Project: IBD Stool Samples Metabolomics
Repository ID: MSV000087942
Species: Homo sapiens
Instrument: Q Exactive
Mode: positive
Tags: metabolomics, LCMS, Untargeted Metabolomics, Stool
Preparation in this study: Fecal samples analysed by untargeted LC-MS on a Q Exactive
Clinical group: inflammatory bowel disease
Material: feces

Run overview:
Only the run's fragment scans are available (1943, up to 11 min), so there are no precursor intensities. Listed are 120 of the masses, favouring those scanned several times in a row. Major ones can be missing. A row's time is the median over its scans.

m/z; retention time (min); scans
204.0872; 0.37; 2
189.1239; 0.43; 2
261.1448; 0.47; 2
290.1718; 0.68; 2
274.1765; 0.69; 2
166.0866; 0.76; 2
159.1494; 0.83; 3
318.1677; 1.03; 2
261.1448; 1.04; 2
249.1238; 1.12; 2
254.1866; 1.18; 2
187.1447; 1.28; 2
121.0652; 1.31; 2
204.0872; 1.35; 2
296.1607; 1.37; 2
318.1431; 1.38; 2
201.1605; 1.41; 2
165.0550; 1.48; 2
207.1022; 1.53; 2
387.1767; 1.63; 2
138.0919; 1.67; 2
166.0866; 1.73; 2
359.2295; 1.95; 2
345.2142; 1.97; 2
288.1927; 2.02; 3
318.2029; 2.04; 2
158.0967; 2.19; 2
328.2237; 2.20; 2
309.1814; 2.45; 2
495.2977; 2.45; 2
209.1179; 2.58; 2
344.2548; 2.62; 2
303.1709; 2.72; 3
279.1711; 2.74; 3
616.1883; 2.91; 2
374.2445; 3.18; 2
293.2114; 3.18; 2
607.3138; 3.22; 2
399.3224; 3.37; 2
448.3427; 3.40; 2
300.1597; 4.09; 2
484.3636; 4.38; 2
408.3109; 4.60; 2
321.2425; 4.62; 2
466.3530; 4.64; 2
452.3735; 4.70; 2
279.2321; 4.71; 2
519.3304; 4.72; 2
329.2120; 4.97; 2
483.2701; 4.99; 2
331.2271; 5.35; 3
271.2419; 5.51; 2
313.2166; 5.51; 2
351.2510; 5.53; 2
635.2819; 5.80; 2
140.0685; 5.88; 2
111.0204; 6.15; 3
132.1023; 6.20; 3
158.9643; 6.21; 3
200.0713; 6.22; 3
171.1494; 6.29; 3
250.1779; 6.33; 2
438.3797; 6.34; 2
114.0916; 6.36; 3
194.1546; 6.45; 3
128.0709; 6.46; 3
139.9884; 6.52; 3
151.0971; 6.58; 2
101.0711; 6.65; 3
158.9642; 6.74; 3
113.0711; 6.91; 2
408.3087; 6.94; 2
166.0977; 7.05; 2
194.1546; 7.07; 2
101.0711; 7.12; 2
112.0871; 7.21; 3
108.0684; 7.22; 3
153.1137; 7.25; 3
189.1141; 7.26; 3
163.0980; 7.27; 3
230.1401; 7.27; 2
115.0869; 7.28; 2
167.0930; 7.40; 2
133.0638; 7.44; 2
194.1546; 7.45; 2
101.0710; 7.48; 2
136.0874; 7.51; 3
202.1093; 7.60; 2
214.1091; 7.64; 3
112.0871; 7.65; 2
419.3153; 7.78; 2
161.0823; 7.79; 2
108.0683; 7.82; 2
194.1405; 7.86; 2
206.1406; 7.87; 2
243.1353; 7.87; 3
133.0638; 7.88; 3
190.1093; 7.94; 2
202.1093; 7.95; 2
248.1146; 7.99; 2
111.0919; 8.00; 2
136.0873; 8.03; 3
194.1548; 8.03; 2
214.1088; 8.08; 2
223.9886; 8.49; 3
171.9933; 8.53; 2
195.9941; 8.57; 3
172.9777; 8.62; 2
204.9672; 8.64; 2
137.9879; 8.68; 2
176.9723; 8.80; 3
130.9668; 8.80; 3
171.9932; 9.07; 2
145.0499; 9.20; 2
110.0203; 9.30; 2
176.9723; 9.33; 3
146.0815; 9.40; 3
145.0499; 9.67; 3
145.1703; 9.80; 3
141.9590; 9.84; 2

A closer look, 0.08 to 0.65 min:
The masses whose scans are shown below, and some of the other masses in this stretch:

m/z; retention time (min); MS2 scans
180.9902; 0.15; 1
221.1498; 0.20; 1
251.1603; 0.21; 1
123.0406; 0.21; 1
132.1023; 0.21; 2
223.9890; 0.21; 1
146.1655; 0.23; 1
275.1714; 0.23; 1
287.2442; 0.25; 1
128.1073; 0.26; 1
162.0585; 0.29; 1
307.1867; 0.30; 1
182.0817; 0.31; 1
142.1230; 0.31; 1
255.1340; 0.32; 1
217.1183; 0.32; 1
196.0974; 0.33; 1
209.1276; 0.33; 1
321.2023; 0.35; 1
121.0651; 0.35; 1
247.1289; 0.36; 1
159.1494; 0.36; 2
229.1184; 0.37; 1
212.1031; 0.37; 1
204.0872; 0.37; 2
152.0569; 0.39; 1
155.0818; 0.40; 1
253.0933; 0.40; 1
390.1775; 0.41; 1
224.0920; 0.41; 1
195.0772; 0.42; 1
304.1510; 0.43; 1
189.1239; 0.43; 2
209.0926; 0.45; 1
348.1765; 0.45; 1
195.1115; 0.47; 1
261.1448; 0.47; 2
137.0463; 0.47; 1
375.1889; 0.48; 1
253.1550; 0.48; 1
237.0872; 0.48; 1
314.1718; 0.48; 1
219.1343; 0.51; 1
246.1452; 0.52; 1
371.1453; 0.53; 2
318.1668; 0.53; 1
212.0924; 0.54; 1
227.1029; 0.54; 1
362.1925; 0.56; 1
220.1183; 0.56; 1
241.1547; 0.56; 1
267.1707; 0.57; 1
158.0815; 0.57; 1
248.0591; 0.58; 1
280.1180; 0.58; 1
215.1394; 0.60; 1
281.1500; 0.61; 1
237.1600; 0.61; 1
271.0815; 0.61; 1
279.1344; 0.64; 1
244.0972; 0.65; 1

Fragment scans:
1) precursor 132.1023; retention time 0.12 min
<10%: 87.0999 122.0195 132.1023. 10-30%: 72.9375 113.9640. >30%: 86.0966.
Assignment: Ion C6H14NO2+, likely [M+H]+ of C6H13NO2; structure open. (p = 0.99). Class: Carboxylic acids and derivatives.
Assigned peaks:
  86.0966 C5H12N+ (loss of CH2O2)
  132.1023 C6H14NO2+ (precursor)
Structure candidates for C6H13NO2 [M+H]+, most likely first:
  Leucine, CC(C)CC(N)C(=O)O (29%)
  Isoleucine, CCC(C)C(N)C(=O)O (12%)
  Norleucine, CCCCC(N)C(=O)O (5%)
  not listed (54%)

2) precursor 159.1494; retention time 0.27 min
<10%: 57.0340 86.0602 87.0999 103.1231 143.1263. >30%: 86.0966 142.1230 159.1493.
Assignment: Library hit: C3:0 Cadaverine; C8H18N2O; [M+H]+; C(=O)(CC)NCCCCCN. Stereochemistry is not determined.
Assigned peaks:
  57.0340 C3H5O+ (loss of C5H14N2)
  86.0602 C4H8NO+ (loss of C4H11N)
  86.0966 C5H12N+ (loss of C3H7NO)
  103.1231 C5H15N2+ (loss of C3H4O)
  142.1230 C8H16NO+ (loss of NH3)
  159.1493 C8H19N2O+ (precursor)

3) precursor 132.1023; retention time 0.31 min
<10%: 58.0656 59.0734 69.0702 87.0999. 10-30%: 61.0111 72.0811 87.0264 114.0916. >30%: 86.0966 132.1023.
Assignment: The ion is C6H14NO2+. Possibly formed in the source. (p = 1.00).
Assigned peaks:
  58.0656 C3H8N+ (loss of C3H6O2)
  69.0702 C5H9+ (loss of CH5NO2)
  72.0811 C4H10N+ (loss of C2H4O2)
  86.0966 C5H12N+ (loss of CH2O2)
  114.0916 C6H12NO+ (loss of H2O)
  132.1023 C6H14NO2+ (precursor)

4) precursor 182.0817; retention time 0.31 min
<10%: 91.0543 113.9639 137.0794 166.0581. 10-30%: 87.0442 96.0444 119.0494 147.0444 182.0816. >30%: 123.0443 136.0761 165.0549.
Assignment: C9H11NO3, seen as [M+H]+. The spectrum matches Tyrosine, NC(Cc1ccc(O)cc1)C(=O)O (MSI level 2). Belongs to Organic acids and derivatives / Carboxylic acids and derivatives.
Assigned peaks:
  91.0543 C7H7+ (loss of C2H5NO3)
  119.0494 C8H7O+ (loss of CH5NO2)
  123.0443 C7H7O2+ (loss of C2H5NO)
  136.0761 C8H10NO+ (loss of CH2O2)
  147.0444 C9H7O2+ (loss of H2O + NH3)
  165.0549 C9H9O3+ (loss of NH3)
  182.0816 C9H12NO3+ (precursor)

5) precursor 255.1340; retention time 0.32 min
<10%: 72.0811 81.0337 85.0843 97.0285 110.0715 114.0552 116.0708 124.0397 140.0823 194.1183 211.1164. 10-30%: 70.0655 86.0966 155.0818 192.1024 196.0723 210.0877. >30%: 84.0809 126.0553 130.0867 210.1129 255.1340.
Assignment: Ion C12H19N2O4+, likely [M+H]+ of C12H18N2O4; structure open. (p = 0.73).
Assigned peaks:
  70.0655 C4H8N+ (loss of C8H11NO4)
  72.0811 C4H10N+ (loss of C8H9NO4)
  81.0337 C5H5O+ (loss of C7H14N2O3)
  84.0809 C5H10N+ (loss of C7H9NO4)
  86.0966 C5H12N+ (loss of C7H7NO4)
  97.0285 C5H5O2+ (loss of C7H14N2O2)
  114.0552 C5H8NO2+ (loss of C7H11NO2)
  116.0708 C5H10NO2+ (loss of C7H9NO2)
  124.0397 C6H6NO2+ (loss of C6H13NO2)
  126.0553 C6H8NO2+ (loss of C6H11NO2)
  130.0867 C6H12NO2+ (loss of C6H7NO2)
  155.0818 C7H11N2O2+ (loss of C5H8O2)
  192.1024 C11H14NO2+ (loss of CH5NO2)
  194.1183 C11H16NO2+ (loss of CH3NO2)
  210.1129 C11H16NO3+ (loss of CH3NO)
  255.1340 C12H19N2O4+ (precursor)
Structure candidates for C12H18N2O4 [M+H]+, most likely first:
  Pyridosine, Cc1cc(=O)c(O)cn1CCCCC(N)C(=O)O (17%)
  Furosine, NC(CCCCNCC(=O)c1ccco1)C(=O)O (6%)
  not listed (77%)

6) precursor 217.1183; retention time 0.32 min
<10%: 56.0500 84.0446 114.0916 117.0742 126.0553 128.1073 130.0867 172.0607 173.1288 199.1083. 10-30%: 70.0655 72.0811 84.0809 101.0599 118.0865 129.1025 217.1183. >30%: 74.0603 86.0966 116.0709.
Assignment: Level 3: C9H16N2O4 | [M+H]+ | H-thr-pro-oh or isomer | CC(O)C(N)C(=O)N1CCCC1C(=O)O.
Assigned peaks:
  56.0500 C3H6N+ (loss of C6H11NO4)
  70.0655 C4H8N+ (loss of C5H9NO4)
  72.0811 C4H10N+ (loss of C5H7NO4)
  74.0603 C3H8NO+ (loss of C6H9NO3)
  84.0446 C4H6NO+ (loss of C5H11NO3)
  84.0809 C5H10N+ (loss of C4H7NO4)
  86.0966 C5H12N+ (loss of C4H5NO4)
  114.0916 C6H12NO+ (loss of C3H5NO3)
  116.0709 C5H10NO2+ (loss of C4H7NO2)
  126.0553 C6H8NO2+ (loss of C3H9NO2)
  129.1025 C6H13N2O+ (loss of C3H4O3)
  130.0867 C6H12NO2+ (loss of C3H5NO2)
  172.0607 C7H10NO4+ (loss of C2H7N)
  199.1083 C9H15N2O3+ (loss of H2O)
  217.1183 C9H17N2O4+ (precursor)

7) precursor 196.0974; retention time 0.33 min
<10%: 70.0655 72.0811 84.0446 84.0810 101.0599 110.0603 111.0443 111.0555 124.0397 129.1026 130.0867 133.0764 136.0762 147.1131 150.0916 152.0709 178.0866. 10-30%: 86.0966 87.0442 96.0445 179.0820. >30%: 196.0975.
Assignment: Best ion formula, uncertain: C10H14NO3+. (p = 0.64).
Assigned peaks:
  70.0655 C4H8N+ (loss of C6H6O3)
  72.0811 C4H10N+ (loss of C6H4O3)
  84.0446 C4H6NO+ (loss of C6H8O2)
  84.0810 C5H10N+ (loss of C5H4O3)
  87.0442 C4H7O2+ (loss of C6H7NO)
  96.0445 C5H6NO+ (loss of C5H8O2)
  101.0599 C5H9O2+ (loss of C5H5NO)
  110.0603 C6H8NO+ (loss of C4H6O2)
  111.0443 C6H7O2+ (loss of C4H7NO)
  124.0397 C6H6NO2+ (loss of C4H8O)
  130.0867 C6H12NO2+ (loss of C4H2O)
  136.0762 C8H10NO+ (loss of C2H4O2)
  150.0916 C9H12NO+ (loss of CH2O2)
  152.0709 C8H10NO2+ (loss of C2H4O)
  178.0866 C10H12NO2+ (loss of H2O)
  196.0975 C10H14NO3+ (precursor)

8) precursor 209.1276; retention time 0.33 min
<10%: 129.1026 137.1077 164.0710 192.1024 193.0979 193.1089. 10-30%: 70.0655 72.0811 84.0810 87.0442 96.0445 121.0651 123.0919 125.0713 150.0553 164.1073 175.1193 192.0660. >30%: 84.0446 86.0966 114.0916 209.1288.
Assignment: The ion is C11H17N2O2+. (p = 0.91).
Assigned peaks:
  70.0655 C4H8N+ (loss of C7H9NO2)
  72.0811 C4H10N+ (loss of C7H7NO2)
  84.0446 C4H6NO+ (loss of C7H11NO)
  84.0810 C5H10N+ (loss of C6H7NO2)
  86.0966 C5H12N+ (loss of C6H5NO2)
  87.0442 C4H7O2+ (loss of C7H10N2)
  96.0445 C5H6NO+ (loss of C6H11NO)
  114.0916 C6H12NO+ (loss of C5H5NO)
  121.0651 C8H9O+ (loss of C3H8N2O)
  123.0919 C7H11N2+ (loss of C4H6O2)
  125.0713 C6H9N2O+ (loss of C5H8O)
  129.1026 C6H13N2O+ (loss of C5H4O)
  137.1077 C8H13N2+ (loss of C3H4O2)
  150.0553 C8H8NO2+ (loss of C3H9N)
  164.0710 C9H10NO2+ (loss of C2H7N)
  164.1073 C10H14NO+ (loss of CH3NO)
  192.1024 C11H14NO2+ (loss of NH3)
  193.0979 C10H13N2O2+ (loss of CH4)
  209.1288 C11H17N2O2+ (precursor)

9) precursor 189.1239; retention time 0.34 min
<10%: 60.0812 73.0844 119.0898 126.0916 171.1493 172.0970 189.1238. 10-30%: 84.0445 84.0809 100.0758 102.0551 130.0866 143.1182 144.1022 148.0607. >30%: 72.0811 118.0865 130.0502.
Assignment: Ion C8H17N2O3+, likely [M+H]+ of C8H16N2O3; structure open. (p = 0.99). Class: Carboxylic acids and derivatives.
Assigned peaks:
  60.0812 C3H10N+ (loss of C5H7NO3)
  72.0811 C4H10N+ (loss of C4H7NO3)
  84.0445 C4H6NO+ (loss of C4H11NO2)
  84.0809 C5H10N+ (loss of C3H7NO3)
  100.0758 C5H10NO+ (loss of C3H7NO2)
  102.0551 C4H8NO2+ (loss of C4H9NO)
  118.0865 C5H12NO2+ (loss of C3H5NO)
  126.0916 C7H12NO+ (loss of CH5NO2)
  130.0502 C5H8NO3+ (loss of C3H9N)
  130.0866 C6H12NO2+ (loss of C2H5NO)
  143.1182 C7H15N2O+ (loss of CH2O2)
  144.1022 C7H14NO2+ (loss of CH3NO)
  172.0970 C8H14NO3+ (loss of NH3)
  189.1238 C8H17N2O3+ (precursor)
Structure candidates for C8H16N2O3 [M+H]+, most likely first:
  Ala-Val, CC(N)C(=O)NC(C(=O)O)C(C)C (15%)
  2-(3-aminopropanoylamino)-3-methylbutanoic acid, CC(C)C(NC(=O)CCN)C(=O)O (4%)
  not listed (81%)

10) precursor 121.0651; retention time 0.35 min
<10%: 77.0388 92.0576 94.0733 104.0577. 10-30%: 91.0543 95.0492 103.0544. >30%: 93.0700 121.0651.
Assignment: The ion is C8H9O+. Possibly formed in the source. (p = 1.00).
Assigned peaks:
  77.0388 C6H5+ (loss of C2H4O)
  91.0543 C7H7+ (loss of CH2O)
  93.0700 C7H9+ (loss of CO)
  95.0492 C6H7O+ (loss of C2H2)
  103.0544 C8H7+ (loss of H2O)
  121.0651 C8H9O+ (precursor)

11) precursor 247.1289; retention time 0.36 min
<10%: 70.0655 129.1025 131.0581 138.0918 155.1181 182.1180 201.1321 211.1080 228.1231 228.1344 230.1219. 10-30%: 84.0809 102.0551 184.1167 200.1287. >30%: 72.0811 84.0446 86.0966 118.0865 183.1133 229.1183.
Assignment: Ion C10H19N2O5+, likely [M+H]+ of C10H18N2O5; structure open. (p = 1.00).
Assigned peaks:
  70.0655 C4H8N+ (loss of C6H11NO5)
  72.0811 C4H10N+ (loss of C6H9NO5)
  84.0446 C4H6NO+ (loss of C6H13NO4)
  84.0809 C5H10N+ (loss of C5H9NO5)
  86.0966 C5H12N+ (loss of C5H7NO5)
  102.0551 C4H8NO2+ (loss of C6H11NO3)
  118.0865 C5H12NO2+ (loss of C5H7NO3)
  129.1025 C6H13N2O+ (loss of C4H6O4)
  138.0918 C8H12NO+ (loss of C2H7NO4)
  155.1181 C8H15N2O+ (loss of C2H4O4)
  183.1133 C9H15N2O2+ (loss of CH2O2 + H2O)
  211.1080 C10H15N2O3+ (loss of 2 H2O)
  229.1183 C10H17N2O4+ (loss of H2O)
Structure candidates for C10H18N2O5 [M+H]+, most likely first:
  H-glu-val-oh, CC(C)C(NC(=O)C(N)CCC(=O)O)C(=O)O (49%)
  gamma-glutamylvaline, CC(C)C(NC(=O)CCC(N)C(=O)O)C(=O)O (9%)
  not listed (42%)

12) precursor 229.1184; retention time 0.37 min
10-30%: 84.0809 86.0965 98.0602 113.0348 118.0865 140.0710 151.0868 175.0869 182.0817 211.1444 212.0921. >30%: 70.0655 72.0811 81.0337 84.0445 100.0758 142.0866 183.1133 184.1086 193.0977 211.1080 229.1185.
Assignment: Appears at about the same time as scan 11, and the two masses fit one molecule, C10H18N2O5, as [M+H]+ there and [M+H-H2O]+ here. That would make the ion C10H17N2O4+.
Assigned peaks:
  70.0655 C4H8N+ (loss of C6H9NO4)
  72.0811 C4H10N+ (loss of C6H7NO4)
  81.0337 C5H5O+ (loss of C5H12N2O3)
  84.0445 C4H6NO+ (loss of C6H11NO3)
  84.0809 C5H10N+ (loss of C5H7NO4)
  86.0965 C5H12N+ (loss of C5H5NO4)
  98.0602 C5H8NO+ (loss of C5H9NO3)
  100.0758 C5H10NO+ (loss of C5H7NO3)
  113.0348 C4H5N2O2+ (loss of C6H12O2)
  118.0865 C5H12NO2+ (loss of C5H5NO2)
  140.0710 C7H10NO2+ (loss of C3H7NO2)
  142.0866 C7H12NO2+ (loss of C3H5NO2)
  151.0868 C8H11N2O+ (loss of C2H6O3)
  175.0869 C10H11N2O+ (loss of 3 H2O)
  182.0817 C9H12NO3+ (loss of CH5NO)
  183.1133 C9H15N2O2+ (loss of CH2O2)
  193.0977 C10H13N2O2+ (loss of 2 H2O)
  211.1080 C10H15N2O3+ (loss of H2O)
  212.0921 C10H14NO4+ (loss of NH3)
  229.1185 C10H17N2O4+ (precursor)

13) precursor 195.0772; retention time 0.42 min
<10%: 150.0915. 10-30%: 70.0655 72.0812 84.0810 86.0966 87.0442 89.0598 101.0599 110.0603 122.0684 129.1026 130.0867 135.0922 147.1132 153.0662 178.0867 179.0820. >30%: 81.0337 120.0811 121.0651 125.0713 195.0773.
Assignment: Losses from the precursor: C2H2O to 153.0662. Formula candidates: C9H11N2O3+, score 0.68. Top candidate: [M+H]+ of C9H10N2O3. Under C9H11N2O3+: fragment formulas: 153.0662 C7H9N2O2+, 125.0713 C6H9N2O+, 121.0651 C8H9O+, 120.0811 C8H10N+, 110.0603 C6H8NO+, 101.0599 C5H9O2+, 87.0442 C4H7O2+, 81.0337 C5H5O+, 70.0655 C4H8N+.

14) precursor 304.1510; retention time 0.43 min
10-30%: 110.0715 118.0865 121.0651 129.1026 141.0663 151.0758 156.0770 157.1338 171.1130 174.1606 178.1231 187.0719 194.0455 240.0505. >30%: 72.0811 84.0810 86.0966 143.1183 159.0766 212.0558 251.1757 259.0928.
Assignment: Best ion formula, uncertain: C12H22N3O6+. (p = 0.52).
Assigned peaks:
  72.0811 C4H10N+
  84.0810 C5H10N+
  86.0966 C5H12N+
  110.0715 C5H8N3+ (loss of C7H14O6)
  118.0865 C5H12NO2+ (loss of C7H10N2O4)
  121.0651 C8H9O+ (loss of C4H13N3O5)
  129.1026 C6H13N2O+ (loss of C6H9NO5)
  141.0663 C6H9N2O2+ (loss of C6H13NO4)
  143.1183 C7H15N2O+ (loss of C5H7NO5)
  151.0758 C9H11O2+ (loss of C3H11N3O4)
  156.0770 C6H10N3O2+ (loss of C6H12O4)
  157.1338 C8H17N2O+ (loss of C4H5NO5)
  159.0766 C6H11N2O3+ (loss of C6H11NO3)
  171.1130 C8H15N2O2+ (loss of C4H7NO4)
  174.1606 C8H20N3O+ (loss of C4H2O5)
  178.1231 C11H16NO+ (loss of CH6N2O5)
  187.0719 C7H11N2O4+ (loss of C5H11NO2)
  194.0455 C9H8NO4+
  212.0558 C9H10NO5+
  259.0928 C10H15N2O6+ (loss of C2H7N)
Structure candidates for C12H21N3O6 [M+H]+, most likely first:
  Gly-Ile-Asp, CCC(C)C(NC(=O)CN)C(=O)NC(CC(=O)O)C(=O)O (14%)
  Val-Ala-Asp, CC(NC(=O)C(N)C(C)C)C(=O)NC(CC(=O)O)C(=O)O (4%)
  Asp-Ala-Val, CC(NC(=O)C(N)CC(=O)O)C(=O)NC(C(=O)O)C(C)C (3%)
  not listed (79%)

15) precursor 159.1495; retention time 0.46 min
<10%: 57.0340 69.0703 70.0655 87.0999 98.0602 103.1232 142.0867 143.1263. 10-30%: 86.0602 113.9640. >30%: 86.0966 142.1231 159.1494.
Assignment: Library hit: C3:0 Cadaverine; C8H18N2O; [M+H]+; CCC(=O)NCCCCCN.
Assigned peaks:
  57.0340 C3H5O+ (loss of C5H14N2)
  69.0703 C5H9+ (loss of C3H10N2O)
  86.0602 C4H8NO+ (loss of C4H11N)
  86.0966 C5H12N+ (loss of C3H7NO)
  103.1232 C5H15N2+ (loss of C3H4O)
  142.1231 C8H16NO+ (loss of NH3)
  159.1494 C8H19N2O+ (precursor)

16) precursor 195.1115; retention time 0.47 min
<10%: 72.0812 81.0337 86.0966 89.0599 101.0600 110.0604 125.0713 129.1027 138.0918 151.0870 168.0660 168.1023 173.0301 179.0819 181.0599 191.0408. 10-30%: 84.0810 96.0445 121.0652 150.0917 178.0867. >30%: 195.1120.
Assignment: Ion C8H16N2NaO2+, likely [M+Na]+ of C8H16N2O2; structure open. This ion alone may not settle the call. (p = 0.77).
Assigned peaks:
  72.0812 C4H10N+ (loss of C4H6NNaO2)
  81.0337 C5H5O+
  84.0810 C5H10N+ (loss of C3H6NNaO2)
  86.0966 C5H12N+ (loss of C3H4NNaO2)
  96.0445 C5H6NO+
  101.0600 C5H9O2+ (loss of C3H7N2Na)
  110.0604 C6H8NO+
  121.0652 C8H9O+
  125.0713 C6H9N2O+
  129.1027 C6H13N2O+ (loss of C2H3NaO)
  138.0918 C8H12NO+
  195.1120 C8H16N2NaO2+ (precursor)

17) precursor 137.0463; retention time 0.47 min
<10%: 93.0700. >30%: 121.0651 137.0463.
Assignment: Best ion formula, uncertain: C5H5N4O+. Much of the strong signal is not assigned to this ion.

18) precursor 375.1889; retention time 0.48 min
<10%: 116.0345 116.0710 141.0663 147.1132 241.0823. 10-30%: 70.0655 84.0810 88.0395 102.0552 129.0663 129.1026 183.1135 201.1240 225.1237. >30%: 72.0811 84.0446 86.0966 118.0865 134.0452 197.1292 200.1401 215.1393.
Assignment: Tentatively Leu-Asp-Gln, CC(C)CC(N)C(=O)NC(CC(=O)O)C(=O)NC(CCC(N)=O)C(=O)O or a related isomer (C15H26N4O7, [M+H]+). (p = 0.52).
Assigned peaks:
  70.0655 C4H8N+
  72.0811 C4H10N+
  84.0446 C4H6NO+
  84.0810 C5H10N+
  86.0966 C5H12N+
  88.0395 C3H6NO2+
  102.0552 C4H8NO2+
  116.0345 C4H6NO3+
  116.0710 C5H10NO2+
  118.0865 C5H12NO2+
  129.0663 C5H9N2O2+
  129.1026 C6H13N2O+
  134.0452 C4H8NO4+
  141.0663 C6H9N2O2+
  147.1132 C6H15N2O2+
  183.1135 C9H15N2O2+ (loss of C6H12N2O5)
  197.1292 C10H17N2O2+ (loss of C5H10N2O5)
  200.1401 C9H18N3O2+ (loss of C6H9NO5)
  201.1240 C9H17N2O3+ (loss of C6H10N2O4)
  215.1393 C10H19N2O3+ (loss of C5H8N2O4)
  225.1237 C11H17N2O3+ (loss of C4H10N2O4)
  241.0823 C10H13N2O5+ (loss of C5H14N2O2)

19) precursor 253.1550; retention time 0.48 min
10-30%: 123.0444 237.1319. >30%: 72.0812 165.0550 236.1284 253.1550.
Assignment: Likely N-(4-aminobutyl)-3-(3,4-dihydroxyphenyl)propanimidic acid, NCCCCNC(=O)CCc1ccc(O)c(O)c1 (C13H20N2O3, [M+H]+). (p = 0.76). Class: Phenols.
Assigned peaks:
  72.0812 C4H10N+ (loss of C9H11NO3)
  123.0444 C7H7O2+ (loss of C6H14N2O)
  165.0550 C9H9O3+ (loss of C4H12N2)
  236.1284 C13H18NO3+ (loss of NH3)
  253.1550 C13H21N2O3+ (precursor)
Structure candidates for C13H20N2O3 [M+H]+, most likely first:
  N-(4-aminobutyl)-3-(3,4-dihydroxyphenyl)propanimidic acid, NCCCCNC(=O)CCc1ccc(O)c(O)c1 (76%)
  not listed (24%)

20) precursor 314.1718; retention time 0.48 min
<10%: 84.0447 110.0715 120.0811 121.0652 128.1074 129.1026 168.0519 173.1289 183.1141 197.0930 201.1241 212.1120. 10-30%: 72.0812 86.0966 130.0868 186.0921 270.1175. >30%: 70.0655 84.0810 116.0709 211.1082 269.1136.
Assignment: Best ion formula, uncertain: C14H24N3O5+. (p = 0.66).
Assigned peaks:
  70.0655 C4H8N+
  72.0812 C4H10N+
  84.0447 C4H6NO+
  84.0810 C5H10N+
  86.0966 C5H12N+
  110.0715 C5H8N3+
  116.0709 C5H10NO2+ (loss of C9H14N2O3)
  120.0811 C8H10N+ (loss of C6H14N2O5)
  121.0652 C8H9O+ (loss of C6H15N3O4)
  128.1074 C7H14NO+ (loss of C7H10N2O4)
  129.1026 C6H13N2O+ (loss of C8H11NO4)
  130.0868 C6H12NO2+ (loss of C8H12N2O3)
  173.1289 C8H17N2O2+ (loss of C6H7NO3)
  183.1141 C9H15N2O2+ (loss of C5H9NO3)
  186.0921 C12H12NO+
  197.0930 C9H13N2O3+ (loss of C5H11NO2)
  201.1241 C9H17N2O3+ (loss of C5H7NO2)
  211.1082 C10H15N2O3+ (loss of C4H9NO2)
  269.1136 C12H17N2O5+ (loss of C2H7N)

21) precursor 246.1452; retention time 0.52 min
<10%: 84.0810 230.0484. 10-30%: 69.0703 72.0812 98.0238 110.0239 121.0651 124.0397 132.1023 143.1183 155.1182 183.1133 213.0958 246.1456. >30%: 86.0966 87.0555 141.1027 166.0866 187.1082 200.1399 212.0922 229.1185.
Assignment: Ion C10H20N3O4+, likely [M+H]+ of C10H19N3O4; structure open. (p = 0.97).
Assigned peaks:
  69.0703 C5H9+ (loss of C5H11N3O4)
  72.0812 C4H10N+ (loss of C6H10N2O4)
  84.0810 C5H10N+ (loss of C5H10N2O4)
  86.0966 C5H12N+ (loss of C5H8N2O4)
  87.0555 C3H7N2O+ (loss of C7H13NO3)
  98.0238 C4H4NO2+ (loss of C6H16N2O2)
  110.0239 C5H4NO2+
  121.0651 C8H9O+
  124.0397 C6H6NO2+
  132.1023 C6H14NO2+ (loss of C4H6N2O2)
  141.1027 C7H13N2O+ (loss of C3H7NO3)
  143.1183 C7H15N2O+ (loss of C3H5NO3)
  155.1182 C8H15N2O+ (loss of C2H5NO3)
  166.0866 C9H12NO2+
  183.1133 C9H15N2O2+ (loss of CH5NO2)
  187.1082 C8H15N2O3+ (loss of C2H5NO)
  200.1399 C9H18N3O2+ (loss of CH2O2)
  229.1185 C10H17N2O4+ (loss of NH3)
  246.1456 C10H20N3O4+ (precursor)
Structure candidates for C10H19N3O4 [M+H]+, most likely first:
  Asparaginyl-Isoleucine, CCC(C)C(NC(=O)C(N)CC(N)=O)C(=O)O (18%)
  Asn-Leu, CC(C)CC(NC(=O)C(N)CC(N)=O)C(=O)O (4%)
  not listed (78%)

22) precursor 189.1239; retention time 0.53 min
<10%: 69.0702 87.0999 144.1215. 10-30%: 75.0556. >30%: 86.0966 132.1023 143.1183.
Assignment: Ion C8H17N2O3+, likely [M+H]+ of C8H16N2O3; structure open. (p = 0.97). Class: Carboxylic acids and derivatives.
Assigned peaks:
  69.0702 C5H9+ (loss of C3H8N2O3)
  75.0556 C2H7N2O+ (loss of C6H10O2)
  86.0966 C5H12N+ (loss of C3H5NO3)
  132.1023 C6H14NO2+ (loss of C2H3NO)
  143.1183 C7H15N2O+ (loss of CH2O2)
Structure candidates for C8H16N2O3 [M+H]+, most likely first:
  Gly-Ile, CCC(C)C(NC(=O)CN)C(=O)O (15%)
  Gly-Leu, CC(C)CC(NC(=O)CN)C(=O)O (12%)
  not listed (73%)

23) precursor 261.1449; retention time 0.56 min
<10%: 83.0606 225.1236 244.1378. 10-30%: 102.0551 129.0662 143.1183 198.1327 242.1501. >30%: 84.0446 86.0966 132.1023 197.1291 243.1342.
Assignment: Ion C11H21N2O5+, likely [M+H]+ of C11H20N2O5; structure open. (p = 0.99).
Assigned peaks:
  83.0606 C4H7N2+ (loss of C7H14O5)
  84.0446 C4H6NO+ (loss of C7H15NO4)
  86.0966 C5H12N+ (loss of C6H9NO5)
  102.0551 C4H8NO2+ (loss of C7H13NO3)
  129.0662 C5H9N2O2+ (loss of C6H12O3)
  132.1023 C6H14NO2+ (loss of C5H7NO3)
  143.1183 C7H15N2O+ (loss of C4H6O4)
  197.1291 C10H17N2O2+ (loss of CH2O2 + H2O)
  225.1236 C11H17N2O3+ (loss of 2 H2O)
  243.1342 C11H19N2O4+ (loss of H2O)
Structure candidates for C11H20N2O5 [M+H]+, most likely first:
  glutamylisoleucine, CCC(C)C(NC(=O)C(N)CCC(=O)O)C(=O)O (43%)
  Glu-Leu, CC(C)CC(NC(=O)C(N)CCC(=O)O)C(=O)O (3%)
  gamma-Glu-Ile, CCC(C)C(NC(=O)CCC(N)C(=O)O)C(=O)O (3%)
  not listed (51%)

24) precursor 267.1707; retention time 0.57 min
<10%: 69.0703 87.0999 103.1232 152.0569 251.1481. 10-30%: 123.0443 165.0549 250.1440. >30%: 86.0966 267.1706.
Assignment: The ion is C14H23N2O3+. (p = 1.00).
Assigned peaks:
  69.0703 C5H9+ (loss of C9H14N2O3)
  86.0966 C5H12N+ (loss of C9H11NO3)
  103.1232 C5H15N2+ (loss of C9H8O3)
  123.0443 C7H7O2+ (loss of C7H16N2O)
  165.0549 C9H9O3+ (loss of C5H14N2)
  250.1440 C14H20NO3+ (loss of NH3)
  267.1706 C14H23N2O3+ (precursor)

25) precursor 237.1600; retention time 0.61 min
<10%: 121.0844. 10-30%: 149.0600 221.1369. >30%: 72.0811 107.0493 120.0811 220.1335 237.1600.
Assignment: The ion is C13H21N2O2+. (p = 1.00).
Assigned peaks:
  72.0811 C4H10N+ (loss of C9H11NO2)
  107.0493 C7H7O+ (loss of C6H14N2O)
  120.0811 C8H10N+ (loss of C5H11NO2)
  149.0600 C9H9O2+ (loss of C4H12N2)
  220.1335 C13H18NO2+ (loss of NH3)
  237.1600 C13H21N2O2+ (precursor)

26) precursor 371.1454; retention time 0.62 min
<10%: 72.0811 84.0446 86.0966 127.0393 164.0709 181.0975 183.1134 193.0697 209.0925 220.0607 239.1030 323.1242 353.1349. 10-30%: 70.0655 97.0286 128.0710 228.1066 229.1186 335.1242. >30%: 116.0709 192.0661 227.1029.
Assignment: The ion is C16H23N2O8+. (p = 1.00).
Assigned peaks:
  70.0655 C4H8N+
  72.0811 C4H10N+
  84.0446 C4H6NO+
  86.0966 C5H12N+
  97.0286 C5H5O2+
  116.0709 C5H10NO2+
  127.0393 C6H7O3+
  128.0710 C6H10NO2+
  164.0709 C9H10NO2+
  181.0975 C9H13N2O2+ (loss of C7H10O6)
  183.1134 C9H15N2O2+ (loss of C7H8O6)
  192.0661 C10H10NO3+ (loss of C6H13NO5)
  209.0925 C10H13N2O3+ (loss of C6H10O5)
  220.0607 C11H10NO4+ (loss of C5H13NO4)
  227.1029 C10H15N2O4+ (loss of C6H8O4)
  229.1186 C10H17N2O4+ (loss of C6H6O4)
  239.1030 C11H15N2O4+ (loss of C5H8O4)
  323.1242 C15H19N2O6+ (loss of CH4O2)
  335.1242 C16H19N2O6+ (loss of 2 H2O)
  353.1349 C16H21N2O7+ (loss of H2O)

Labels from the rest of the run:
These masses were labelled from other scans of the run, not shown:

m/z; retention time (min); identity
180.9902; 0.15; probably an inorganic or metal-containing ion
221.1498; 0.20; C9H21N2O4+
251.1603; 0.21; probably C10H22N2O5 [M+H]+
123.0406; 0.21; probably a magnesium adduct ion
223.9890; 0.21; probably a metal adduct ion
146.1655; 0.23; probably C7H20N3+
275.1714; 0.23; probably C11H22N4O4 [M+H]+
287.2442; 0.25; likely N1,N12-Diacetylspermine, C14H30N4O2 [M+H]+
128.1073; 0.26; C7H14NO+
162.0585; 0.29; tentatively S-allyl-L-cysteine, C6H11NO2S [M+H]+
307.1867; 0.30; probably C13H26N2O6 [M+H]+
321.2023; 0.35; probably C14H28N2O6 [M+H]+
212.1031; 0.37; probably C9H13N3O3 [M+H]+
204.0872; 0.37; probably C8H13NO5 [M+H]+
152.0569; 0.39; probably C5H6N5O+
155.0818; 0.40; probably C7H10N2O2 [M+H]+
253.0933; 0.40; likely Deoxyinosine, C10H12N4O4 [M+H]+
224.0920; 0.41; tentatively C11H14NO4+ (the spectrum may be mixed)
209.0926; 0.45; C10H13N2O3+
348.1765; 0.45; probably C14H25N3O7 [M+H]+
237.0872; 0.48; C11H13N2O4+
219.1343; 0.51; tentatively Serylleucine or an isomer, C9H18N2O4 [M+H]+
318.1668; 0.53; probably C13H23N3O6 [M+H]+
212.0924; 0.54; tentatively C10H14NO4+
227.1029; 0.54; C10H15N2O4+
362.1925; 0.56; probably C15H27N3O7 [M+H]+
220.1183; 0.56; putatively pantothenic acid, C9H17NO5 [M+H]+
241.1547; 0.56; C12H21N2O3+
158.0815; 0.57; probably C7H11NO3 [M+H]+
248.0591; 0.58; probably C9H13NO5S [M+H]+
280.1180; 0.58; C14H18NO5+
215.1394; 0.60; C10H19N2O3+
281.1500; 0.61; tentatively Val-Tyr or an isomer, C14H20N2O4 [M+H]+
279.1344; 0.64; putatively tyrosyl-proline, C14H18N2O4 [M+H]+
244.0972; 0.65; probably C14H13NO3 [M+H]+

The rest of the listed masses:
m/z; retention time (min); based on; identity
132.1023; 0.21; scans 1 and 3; probably C6H13NO2 [M+H]+
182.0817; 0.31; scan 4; putatively Tyrosine, C9H11NO3 [M+H]+
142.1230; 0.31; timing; probably [M+H-NH3]+ of the molecule that gives 159.1494 (putatively C3:0 Cadaverine)
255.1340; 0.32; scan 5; probably C12H18N2O4 [M+H]+
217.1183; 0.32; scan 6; tentatively H-thr-pro-oh or an isomer, C9H16N2O4 [M+H]+
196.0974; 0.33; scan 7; tentatively C10H14NO3+
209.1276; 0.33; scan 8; C11H17N2O2+
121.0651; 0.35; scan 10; C8H9O+
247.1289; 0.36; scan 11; probably C10H18N2O5 [M+H]+
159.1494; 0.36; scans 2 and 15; putatively C3:0 Cadaverine, C8H18N2O [M+H]+
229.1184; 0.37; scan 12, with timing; probably [M+H-H2O]+ of the molecule that gives 247.1289 (C10H18N2O5)
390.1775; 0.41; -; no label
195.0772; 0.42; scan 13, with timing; probably [M+H-NH3]+ of the molecule that gives 212.1031 (C9H13N3O3)
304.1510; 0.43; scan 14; tentatively C12H22N3O6+
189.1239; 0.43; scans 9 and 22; probably C8H16N2O3 [M+H]+
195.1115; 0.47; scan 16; probably C8H16N2O2 [M+Na]+
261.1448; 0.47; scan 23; probably C11H20N2O5 [M+H]+
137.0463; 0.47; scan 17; tentatively C5H5N4O+ (the spectrum may be mixed)
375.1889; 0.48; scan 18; tentatively Leu-Asp-Gln or an isomer, C15H26N4O7 [M+H]+
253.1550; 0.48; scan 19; likely N-(4-aminobutyl)-3-(3,4-dihydroxyphenyl)propanimidic acid, C13H20N2O3 [M+H]+
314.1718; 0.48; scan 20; tentatively C14H24N3O5+
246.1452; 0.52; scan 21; probably C10H19N3O4 [M+H]+
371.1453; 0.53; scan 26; C16H23N2O8+
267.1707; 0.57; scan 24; C14H23N2O3+
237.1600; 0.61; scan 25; C13H21N2O2+
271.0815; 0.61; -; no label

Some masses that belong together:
- At 0.36 min, 2 masses probably come from one molecule, C10H18N2O5: 247.1289 [M+H]+ and 229.1184 [M+H-H2O]+.
- At 0.36 min, 2 masses probably come from one molecule, putatively C3:0 Cadaverine (C8H18N2O): 159.1494 [M+H]+ and 142.1230 [M+H-NH3]+.
- At 0.37 min, 2 masses probably come from one molecule, C9H13N3O3: 212.1031 [M+H]+ and 195.0772 [M+H-NH3]+.